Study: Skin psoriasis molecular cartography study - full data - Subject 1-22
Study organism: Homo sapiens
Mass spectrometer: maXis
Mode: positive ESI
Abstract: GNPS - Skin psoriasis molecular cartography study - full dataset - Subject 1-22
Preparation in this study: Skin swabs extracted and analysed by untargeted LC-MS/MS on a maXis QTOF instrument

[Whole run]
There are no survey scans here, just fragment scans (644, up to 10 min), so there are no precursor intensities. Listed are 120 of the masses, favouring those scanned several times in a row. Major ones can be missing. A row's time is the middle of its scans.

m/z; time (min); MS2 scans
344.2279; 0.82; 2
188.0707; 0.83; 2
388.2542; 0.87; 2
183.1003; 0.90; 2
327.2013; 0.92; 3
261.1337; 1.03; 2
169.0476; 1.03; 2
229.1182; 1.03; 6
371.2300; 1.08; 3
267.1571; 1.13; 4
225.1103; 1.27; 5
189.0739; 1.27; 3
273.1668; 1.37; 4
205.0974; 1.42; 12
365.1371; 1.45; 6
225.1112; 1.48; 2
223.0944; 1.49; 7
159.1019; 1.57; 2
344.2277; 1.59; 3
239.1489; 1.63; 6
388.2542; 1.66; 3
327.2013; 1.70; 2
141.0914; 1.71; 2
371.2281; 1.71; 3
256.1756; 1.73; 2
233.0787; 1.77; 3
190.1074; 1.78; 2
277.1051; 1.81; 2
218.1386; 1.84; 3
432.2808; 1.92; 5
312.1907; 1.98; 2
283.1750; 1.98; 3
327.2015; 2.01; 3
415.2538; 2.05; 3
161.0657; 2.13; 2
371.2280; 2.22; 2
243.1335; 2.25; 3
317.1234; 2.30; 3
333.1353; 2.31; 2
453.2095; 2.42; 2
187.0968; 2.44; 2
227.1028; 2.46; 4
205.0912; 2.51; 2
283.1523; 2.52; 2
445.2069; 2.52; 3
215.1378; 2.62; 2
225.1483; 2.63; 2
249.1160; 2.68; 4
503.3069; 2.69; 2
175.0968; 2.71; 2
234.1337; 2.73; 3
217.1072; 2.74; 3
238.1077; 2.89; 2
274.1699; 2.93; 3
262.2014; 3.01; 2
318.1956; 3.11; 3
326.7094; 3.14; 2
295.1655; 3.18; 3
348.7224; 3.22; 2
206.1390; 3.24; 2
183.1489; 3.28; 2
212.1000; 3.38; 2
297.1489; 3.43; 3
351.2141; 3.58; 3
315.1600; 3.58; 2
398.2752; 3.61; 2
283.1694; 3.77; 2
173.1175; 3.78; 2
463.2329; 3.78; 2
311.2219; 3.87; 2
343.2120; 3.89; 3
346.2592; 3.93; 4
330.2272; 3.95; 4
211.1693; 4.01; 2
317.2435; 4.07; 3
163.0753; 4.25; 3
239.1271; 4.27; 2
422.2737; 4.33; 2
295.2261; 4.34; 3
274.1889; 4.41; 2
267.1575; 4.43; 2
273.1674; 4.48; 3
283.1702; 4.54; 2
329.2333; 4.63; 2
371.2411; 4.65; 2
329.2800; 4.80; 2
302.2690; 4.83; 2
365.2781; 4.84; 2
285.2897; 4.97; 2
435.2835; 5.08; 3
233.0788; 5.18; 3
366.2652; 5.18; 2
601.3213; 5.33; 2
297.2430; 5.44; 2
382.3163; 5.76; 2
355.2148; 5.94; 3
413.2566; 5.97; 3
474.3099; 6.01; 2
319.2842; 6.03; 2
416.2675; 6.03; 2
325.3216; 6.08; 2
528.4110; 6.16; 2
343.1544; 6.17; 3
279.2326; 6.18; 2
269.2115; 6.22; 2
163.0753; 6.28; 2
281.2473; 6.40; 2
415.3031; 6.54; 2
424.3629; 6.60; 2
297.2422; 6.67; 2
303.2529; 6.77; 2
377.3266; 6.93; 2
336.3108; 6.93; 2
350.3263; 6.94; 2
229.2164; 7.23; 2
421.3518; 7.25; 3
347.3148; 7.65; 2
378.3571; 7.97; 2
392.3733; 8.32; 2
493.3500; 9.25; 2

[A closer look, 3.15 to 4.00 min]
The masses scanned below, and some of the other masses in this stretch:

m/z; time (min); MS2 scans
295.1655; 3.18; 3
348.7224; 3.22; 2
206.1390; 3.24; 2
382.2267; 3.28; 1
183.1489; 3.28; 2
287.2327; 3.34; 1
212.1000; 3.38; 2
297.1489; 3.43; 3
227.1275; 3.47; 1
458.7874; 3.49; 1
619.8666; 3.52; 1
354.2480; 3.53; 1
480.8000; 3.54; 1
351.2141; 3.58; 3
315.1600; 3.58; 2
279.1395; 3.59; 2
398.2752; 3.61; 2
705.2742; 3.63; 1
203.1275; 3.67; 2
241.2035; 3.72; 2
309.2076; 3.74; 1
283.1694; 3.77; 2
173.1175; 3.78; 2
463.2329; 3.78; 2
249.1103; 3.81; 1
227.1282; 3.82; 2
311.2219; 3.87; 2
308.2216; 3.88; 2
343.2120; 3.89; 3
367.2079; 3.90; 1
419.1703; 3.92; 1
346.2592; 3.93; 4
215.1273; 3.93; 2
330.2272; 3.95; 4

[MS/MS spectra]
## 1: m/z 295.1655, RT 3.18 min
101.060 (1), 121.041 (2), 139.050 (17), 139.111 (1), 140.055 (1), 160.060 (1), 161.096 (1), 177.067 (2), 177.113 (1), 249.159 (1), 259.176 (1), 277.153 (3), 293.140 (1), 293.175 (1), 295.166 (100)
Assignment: C15H23N2O4+; most likely C15H22N2O4 as [M+H]+. No structure assigned.
Annotated peaks:
  101.060: C5H9O2+ loss of C10H14N2O2
  121.041: C6H5N2O+ loss of C9H18O3
  139.050: C6H7N2O2+ loss of C9H16O2
  139.111: C9H15O+ loss of C6H8N2O3
  160.060: C6H10NO4+ loss of C9H13N
  161.096: C11H13O+ loss of C4H10N2O3
  177.067: C9H9N2O2+ loss of C6H14O2
  249.159: C14H21N2O2+ loss of CH2O2
  277.153: C15H21N2O3+ loss of H2O
  295.166: precursor

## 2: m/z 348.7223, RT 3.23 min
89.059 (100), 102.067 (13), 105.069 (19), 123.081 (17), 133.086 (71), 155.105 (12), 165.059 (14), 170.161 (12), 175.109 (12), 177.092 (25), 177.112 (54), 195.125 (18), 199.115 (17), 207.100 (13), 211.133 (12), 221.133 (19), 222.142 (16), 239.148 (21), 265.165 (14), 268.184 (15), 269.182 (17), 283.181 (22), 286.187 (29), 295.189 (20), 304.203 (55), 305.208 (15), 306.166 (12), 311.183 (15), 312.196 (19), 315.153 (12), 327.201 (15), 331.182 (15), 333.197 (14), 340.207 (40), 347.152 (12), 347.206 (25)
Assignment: By mass alone: 89.059 C4H9O2+. Often a marker: 89.059 (polyethylene glycol unit); isomers are possible. No confident formula. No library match.

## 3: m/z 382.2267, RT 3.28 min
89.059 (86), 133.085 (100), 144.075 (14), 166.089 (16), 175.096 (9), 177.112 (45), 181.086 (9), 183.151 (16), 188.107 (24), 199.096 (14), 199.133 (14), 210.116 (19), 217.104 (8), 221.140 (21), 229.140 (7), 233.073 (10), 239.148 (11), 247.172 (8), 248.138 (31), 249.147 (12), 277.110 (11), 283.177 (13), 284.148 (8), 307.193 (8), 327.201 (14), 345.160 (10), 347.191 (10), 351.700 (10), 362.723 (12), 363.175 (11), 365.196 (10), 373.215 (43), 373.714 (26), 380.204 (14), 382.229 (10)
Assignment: Mass differences fit H2O + NH3 to 347.191. By mass alone: 89.059 C4H9O2+. Often a marker: 89.059 (polyethylene glycol unit); isomers are possible. No confident formula. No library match.

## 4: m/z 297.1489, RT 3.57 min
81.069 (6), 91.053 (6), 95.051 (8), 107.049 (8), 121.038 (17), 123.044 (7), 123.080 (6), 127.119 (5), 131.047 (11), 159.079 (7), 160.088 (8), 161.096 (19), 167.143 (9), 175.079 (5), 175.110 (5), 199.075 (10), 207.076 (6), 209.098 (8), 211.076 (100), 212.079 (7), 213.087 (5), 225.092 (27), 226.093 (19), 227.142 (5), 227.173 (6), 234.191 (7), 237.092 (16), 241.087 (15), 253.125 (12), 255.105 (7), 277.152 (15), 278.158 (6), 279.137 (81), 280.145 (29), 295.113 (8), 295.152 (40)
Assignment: C19H21O3+; most likely C19H20O3 as [M+H]+. No structure assigned.
Annotated peaks:
  81.069: C6H9+
  107.049: C7H7O+ loss of C12H14O2
  123.044: C7H7O2+ loss of C12H14O
  123.080: C8H11O+ loss of C11H10O2
  161.096: C11H13O+ loss of C8H8O2
  199.075: C13H11O2+ loss of C6H10O
  211.076: C14H11O2+ loss of C5H10O
  225.092: C15H13O2+ loss of C4H8O
  227.142: C16H19O+ loss of C3H2O2
  237.092: C16H13O2+ loss of C3H8O
  241.087: C15H13O3+ loss of C4H8
  279.137: C19H19O2+ loss of H2O
  280.145: C19H20O2+•
Ranked candidates for C19H20O3 [M+H]+:
  Acerogenin L, O=C1CCCCc2ccc(cc2)Oc2cc(ccc2O)CC1 (0.11)
  Oc1ccc2cc1Oc1ccc(cc1)CCC(O)CCC=C2 (in silico) (0.05)
  none of these (0.84)

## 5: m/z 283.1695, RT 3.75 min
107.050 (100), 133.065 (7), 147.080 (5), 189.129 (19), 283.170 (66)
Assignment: Ion formula C19H23O2+; adduct and structure open.
Annotated peaks:
  107.050: C7H7O+ loss of C12H16O
  133.065: C9H9O+ loss of C10H14O
  147.080: C10H11O+ loss of C9H12O
  189.129: C13H17O+ loss of C6H6O
  283.170: precursor

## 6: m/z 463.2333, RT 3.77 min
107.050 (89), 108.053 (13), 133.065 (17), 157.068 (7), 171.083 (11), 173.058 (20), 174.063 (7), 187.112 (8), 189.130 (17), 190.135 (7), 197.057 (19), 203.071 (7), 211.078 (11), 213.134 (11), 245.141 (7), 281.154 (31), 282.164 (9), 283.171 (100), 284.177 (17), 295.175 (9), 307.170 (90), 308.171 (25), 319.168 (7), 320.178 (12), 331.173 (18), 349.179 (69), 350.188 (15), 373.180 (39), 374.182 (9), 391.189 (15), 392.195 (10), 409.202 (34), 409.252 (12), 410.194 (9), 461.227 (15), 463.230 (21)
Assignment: C25H35O8+; most likely C25H34O8 as [M+H]+. No structure assigned.
Annotated peaks:
  107.050: C7H7O+
  133.065: C9H9O+
  187.112: C13H15O+
  203.071: C12H11O3+
  281.154: C19H21O2+ loss of C6H14O6
  283.171: C19H23O2+ loss of C6H12O6
  295.175: C13H27O7+ loss of C12H8O
  319.168: C22H23O2+
  320.178: C22H24O2+•
  331.173: C16H27O7+ loss of C9H8O
  349.179: C23H25O3+
  350.188: C23H26O3+•
  373.180: C25H25O3+
  391.189: C25H27O4+
  409.202: C25H29O5+ loss of 3 H2O
Ranked candidates for C25H34O8 [M+H]+:
  OCC1OC(OC(CCCCc2ccc(O)cc2)CCc2ccc(O)cc2)C(O)C(O)C1O (0.10)
  none of these (0.90)

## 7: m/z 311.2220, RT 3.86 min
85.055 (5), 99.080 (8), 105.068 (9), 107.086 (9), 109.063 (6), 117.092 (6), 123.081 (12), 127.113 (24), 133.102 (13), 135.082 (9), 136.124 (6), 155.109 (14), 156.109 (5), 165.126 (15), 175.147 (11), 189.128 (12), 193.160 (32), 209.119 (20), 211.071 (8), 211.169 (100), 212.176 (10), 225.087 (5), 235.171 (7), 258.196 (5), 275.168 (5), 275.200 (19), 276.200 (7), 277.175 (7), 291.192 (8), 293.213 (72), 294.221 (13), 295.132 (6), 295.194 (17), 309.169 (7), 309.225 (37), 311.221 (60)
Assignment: Ion formula C18H31O4+; adduct and structure open.
Annotated peaks:
  99.080: C6H11O+
  107.086: C8H11+
  117.092: C6H13O2+ loss of C12H18O2
  123.081: C8H11O+ loss of C10H20O3
  127.113: C8H15O+ loss of C10H16O3
  133.102: C10H13+ loss of C8H18O4
  135.082: C9H11O+ loss of C9H20O3
  175.147: C13H19+ loss of C5H12O4
  209.119: C12H17O3+ loss of C6H14O
  211.169: C13H23O2+ loss of C5H8O2
  235.171: C15H23O2+ loss of C3H8O2
  275.200: C18H27O2+ loss of 2 H2O
  293.213: C18H29O3+ loss of H2O
  294.221: C18H30O3+•
  311.221: precursor

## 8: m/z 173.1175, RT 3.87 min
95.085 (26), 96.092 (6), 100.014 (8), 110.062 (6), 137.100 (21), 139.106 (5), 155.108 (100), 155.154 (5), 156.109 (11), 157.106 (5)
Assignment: C9H17O3+; most likely C9H16O3 as [M+H]+. No structure assigned.
Annotated peaks:
  95.085: C7H11+ loss of C2H6O3
  155.108: C9H15O2+ loss of H2O
Ranked candidates for C9H16O3 [M+H]+:
  4-oxononanoic acid, CCCCCC(=O)CCC(=O)O (0.20)
  6-(2-hydroxybutyl)oxan-2-one, CCC(O)CC1CCCC(=O)O1 (0.06)
  none of these (0.74)

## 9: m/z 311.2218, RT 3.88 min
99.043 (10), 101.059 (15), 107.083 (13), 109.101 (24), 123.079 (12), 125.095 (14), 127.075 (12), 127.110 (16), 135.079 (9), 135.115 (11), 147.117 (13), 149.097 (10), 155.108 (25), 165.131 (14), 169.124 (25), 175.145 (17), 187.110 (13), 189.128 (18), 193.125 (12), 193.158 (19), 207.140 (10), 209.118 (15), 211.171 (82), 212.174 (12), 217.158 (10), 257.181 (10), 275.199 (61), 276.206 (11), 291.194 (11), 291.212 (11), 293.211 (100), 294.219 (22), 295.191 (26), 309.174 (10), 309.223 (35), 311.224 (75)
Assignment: Ion formula C18H31O4+; adduct and structure open.
Annotated peaks:
  99.043: C5H7O2+
  101.059: C5H9O2+
  109.101: C8H13+
  125.095: C8H13O+ loss of C10H18O3
  127.075: C7H11O2+ loss of C11H20O2
  135.079: C9H11O+ loss of C9H20O3
  147.117: C11H15+ loss of C7H16O4
  149.097: C10H13O+ loss of C8H18O3
  193.158: C13H21O+ loss of C5H10O3
  207.140: C13H19O2+ loss of C5H12O2
  209.118: C12H17O3+ loss of C6H14O
  211.171: C13H23O2+ loss of C5H8O2
  217.158: C15H21O+
  275.199: C18H27O2+ loss of 2 H2O
  293.211: C18H29O3+ loss of H2O
  294.219: C18H30O3+•
  295.191: C17H27O4+ loss of CH4
  311.224: precursor

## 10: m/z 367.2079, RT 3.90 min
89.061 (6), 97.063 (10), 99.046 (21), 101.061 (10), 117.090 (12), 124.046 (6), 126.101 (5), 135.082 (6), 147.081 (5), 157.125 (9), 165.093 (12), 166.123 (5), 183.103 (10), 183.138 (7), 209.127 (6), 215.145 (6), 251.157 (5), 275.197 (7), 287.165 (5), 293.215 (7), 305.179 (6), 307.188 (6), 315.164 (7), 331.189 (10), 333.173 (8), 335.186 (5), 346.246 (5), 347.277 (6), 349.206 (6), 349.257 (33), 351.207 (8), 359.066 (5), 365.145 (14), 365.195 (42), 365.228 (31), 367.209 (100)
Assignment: Ion formula probably C20H31O6+. This scan alone may not settle the call.

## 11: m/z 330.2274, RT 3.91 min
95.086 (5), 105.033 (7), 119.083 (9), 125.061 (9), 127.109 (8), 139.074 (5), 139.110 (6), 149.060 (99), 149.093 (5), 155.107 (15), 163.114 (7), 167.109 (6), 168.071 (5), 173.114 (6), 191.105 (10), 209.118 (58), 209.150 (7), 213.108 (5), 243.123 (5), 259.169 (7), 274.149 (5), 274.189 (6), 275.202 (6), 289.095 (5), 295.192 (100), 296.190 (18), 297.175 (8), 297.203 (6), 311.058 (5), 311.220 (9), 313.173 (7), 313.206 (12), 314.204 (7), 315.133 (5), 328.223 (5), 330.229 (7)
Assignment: C17H32NO5+; most likely C17H28O5 as [M+NH4]+. No structure assigned.
Annotated peaks:
  95.086: C7H11+
  105.033: C7H5O+
  139.074: C8H11O2+ loss of C9H21NO3
  149.060: C9H9O2+
  155.107: C9H15O2+ loss of C8H17NO3
  243.123: C12H19O5+ loss of C5H13N
  259.169: C17H23O2+
  295.192: C17H27O4+ loss of H2O + NH3
  330.229: precursor

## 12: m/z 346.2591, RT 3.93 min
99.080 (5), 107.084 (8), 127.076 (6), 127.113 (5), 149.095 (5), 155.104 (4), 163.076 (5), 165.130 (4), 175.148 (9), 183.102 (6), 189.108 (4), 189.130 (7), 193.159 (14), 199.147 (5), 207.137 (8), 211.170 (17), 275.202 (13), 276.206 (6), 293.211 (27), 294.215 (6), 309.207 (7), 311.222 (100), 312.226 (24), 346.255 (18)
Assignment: C18H36NO5+; most likely C18H32O5 as [M+NH4]+. No structure assigned.
Annotated peaks:
  99.080: C6H11O+
  127.076: C7H11O2+
  149.095: C10H13O+
  163.076: C10H11O2+
  175.148: C13H19+
  183.102: C10H15O3+
  199.147: C15H19+
  211.170: C13H23O2+ loss of C5H13NO3
  275.202: C18H27O2+
  293.211: C18H29O3+ loss of 2 H2O + NH3
  311.222: C18H31O4+ loss of H2O + NH3

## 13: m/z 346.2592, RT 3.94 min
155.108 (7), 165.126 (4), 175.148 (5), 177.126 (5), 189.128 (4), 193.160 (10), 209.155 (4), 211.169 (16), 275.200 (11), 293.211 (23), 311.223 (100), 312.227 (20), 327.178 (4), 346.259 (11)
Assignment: C18H36NO5+; most likely C18H32O5 as [M+NH4]+. No structure assigned.
Annotated peaks:
  155.108: C9H15O2+ loss of C9H21NO3
  175.148: C13H19+
  189.128: C13H17O+
  211.169: C13H23O2+ loss of C5H13NO3
  275.200: C18H27O2+
  293.211: C18H29O3+ loss of 2 H2O + NH3
  311.223: C18H31O4+ loss of H2O + NH3
  346.259: precursor

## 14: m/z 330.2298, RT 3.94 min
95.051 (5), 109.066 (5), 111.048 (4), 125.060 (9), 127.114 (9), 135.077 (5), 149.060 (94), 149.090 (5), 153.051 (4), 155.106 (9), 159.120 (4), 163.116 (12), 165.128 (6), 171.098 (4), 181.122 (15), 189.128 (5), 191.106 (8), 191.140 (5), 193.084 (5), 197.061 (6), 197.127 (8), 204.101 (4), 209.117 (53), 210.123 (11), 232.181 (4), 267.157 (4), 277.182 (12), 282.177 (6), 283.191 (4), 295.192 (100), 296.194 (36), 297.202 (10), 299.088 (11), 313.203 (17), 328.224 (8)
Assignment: C17H32NO5+; most likely C17H28O5 as [M+NH4]+. No structure assigned.
Annotated peaks:
  109.066: C7H9O+
  125.060: C7H9O2+
  149.060: C9H9O2+
  155.106: C9H15O2+ loss of C8H17NO3
  165.128: C11H17O+ loss of C6H15NO4
  181.122: C11H17O2+ loss of C6H15NO3
  277.182: C17H25O3+ loss of 2 H2O + NH3
  283.191: C16H27O4+ loss of CH5NO
  295.192: C17H27O4+ loss of H2O + NH3
  313.203: C17H29O5+ loss of NH3

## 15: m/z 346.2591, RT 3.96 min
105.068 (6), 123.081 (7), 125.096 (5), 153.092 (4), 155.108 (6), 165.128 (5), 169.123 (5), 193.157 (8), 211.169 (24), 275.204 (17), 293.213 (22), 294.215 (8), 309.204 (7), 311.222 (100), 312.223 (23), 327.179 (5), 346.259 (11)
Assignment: C18H36NO5+; most likely C18H32O5 as [M+NH4]+. No structure assigned.
Annotated peaks:
  123.081: C8H11O+
  125.096: C8H13O+
  155.108: C9H15O2+ loss of C9H21NO3
  165.128: C11H17O+
  169.123: C10H17O2+ loss of C8H19NO3
  211.169: C13H23O2+ loss of C5H13NO3
  293.213: C18H29O3+ loss of 2 H2O + NH3
  311.222: C18H31O4+ loss of H2O + NH3
  346.259: precursor

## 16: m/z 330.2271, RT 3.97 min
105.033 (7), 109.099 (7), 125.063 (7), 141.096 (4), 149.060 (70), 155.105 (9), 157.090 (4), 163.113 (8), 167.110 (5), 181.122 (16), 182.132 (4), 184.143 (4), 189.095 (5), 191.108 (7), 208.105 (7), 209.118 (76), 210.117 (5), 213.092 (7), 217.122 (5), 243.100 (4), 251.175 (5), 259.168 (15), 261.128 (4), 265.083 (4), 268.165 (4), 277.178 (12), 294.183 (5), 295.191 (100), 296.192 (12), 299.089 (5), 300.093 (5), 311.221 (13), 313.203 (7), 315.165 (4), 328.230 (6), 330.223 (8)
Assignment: C17H32NO5+; most likely C17H28O5 as [M+NH4]+. No structure assigned.
Annotated peaks:
  105.033: C7H5O+
  149.060: C9H9O2+
  163.113: C11H15O+
  181.122: C11H17O2+ loss of C6H15NO3
  217.122: C14H17O2+
  259.168: C17H23O2+
  277.178: C17H25O3+ loss of 2 H2O + NH3
  295.191: C17H27O4+ loss of H2O + NH3
  313.203: C17H29O5+ loss of NH3

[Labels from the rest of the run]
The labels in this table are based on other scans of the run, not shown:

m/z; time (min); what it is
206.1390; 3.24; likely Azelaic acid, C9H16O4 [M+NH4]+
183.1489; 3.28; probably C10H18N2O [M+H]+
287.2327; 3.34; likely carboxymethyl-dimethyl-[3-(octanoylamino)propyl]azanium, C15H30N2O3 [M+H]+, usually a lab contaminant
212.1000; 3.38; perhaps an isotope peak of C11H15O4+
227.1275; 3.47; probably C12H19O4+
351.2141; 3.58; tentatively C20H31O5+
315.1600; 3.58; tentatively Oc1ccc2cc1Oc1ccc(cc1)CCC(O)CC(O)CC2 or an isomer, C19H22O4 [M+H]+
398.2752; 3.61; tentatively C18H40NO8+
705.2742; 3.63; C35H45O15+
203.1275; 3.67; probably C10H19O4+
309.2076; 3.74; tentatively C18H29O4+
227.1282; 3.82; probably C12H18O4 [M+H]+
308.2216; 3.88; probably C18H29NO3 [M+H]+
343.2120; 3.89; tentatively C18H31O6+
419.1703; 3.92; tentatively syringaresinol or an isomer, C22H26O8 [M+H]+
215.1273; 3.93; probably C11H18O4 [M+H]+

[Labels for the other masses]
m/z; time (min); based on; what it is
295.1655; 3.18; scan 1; probably C15H22N2O4 [M+H]+
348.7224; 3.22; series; likely an ethoxylated polymer, one of a series with steps of C2H4O
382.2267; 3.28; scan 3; unassigned
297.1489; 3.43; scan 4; probably C19H20O3 [M+H]+
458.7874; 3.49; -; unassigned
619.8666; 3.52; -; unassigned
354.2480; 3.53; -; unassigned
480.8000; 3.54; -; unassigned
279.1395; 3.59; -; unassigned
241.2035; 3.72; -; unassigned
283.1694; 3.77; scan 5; C19H23O2+
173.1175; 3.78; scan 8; probably C9H16O3 [M+H]+
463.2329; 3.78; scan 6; probably C25H34O8 [M+H]+
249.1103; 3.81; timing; probably [M+Na]+ of the molecule that gives 227.1282 (C12H18O4)
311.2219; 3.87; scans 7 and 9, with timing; probably [M+H-H2O]+ of the molecule that gives 346.2592 (C18H32O5)
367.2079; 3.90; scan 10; tentatively C20H31O6+
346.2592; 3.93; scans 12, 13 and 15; probably C18H32O5 [M+NH4]+
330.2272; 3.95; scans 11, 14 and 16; probably C17H28O5 [M+NH4]+

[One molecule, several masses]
- At 3.82 min, 2 masses probably come from one molecule, C12H18O4: 227.1282 [M+H]+ and 249.1103 [M+Na]+.
- At 3.93 min, 2 masses probably come from one molecule, C18H32O5: 346.2592 [M+NH4]+ and 311.2219 [M+H-H2O]+.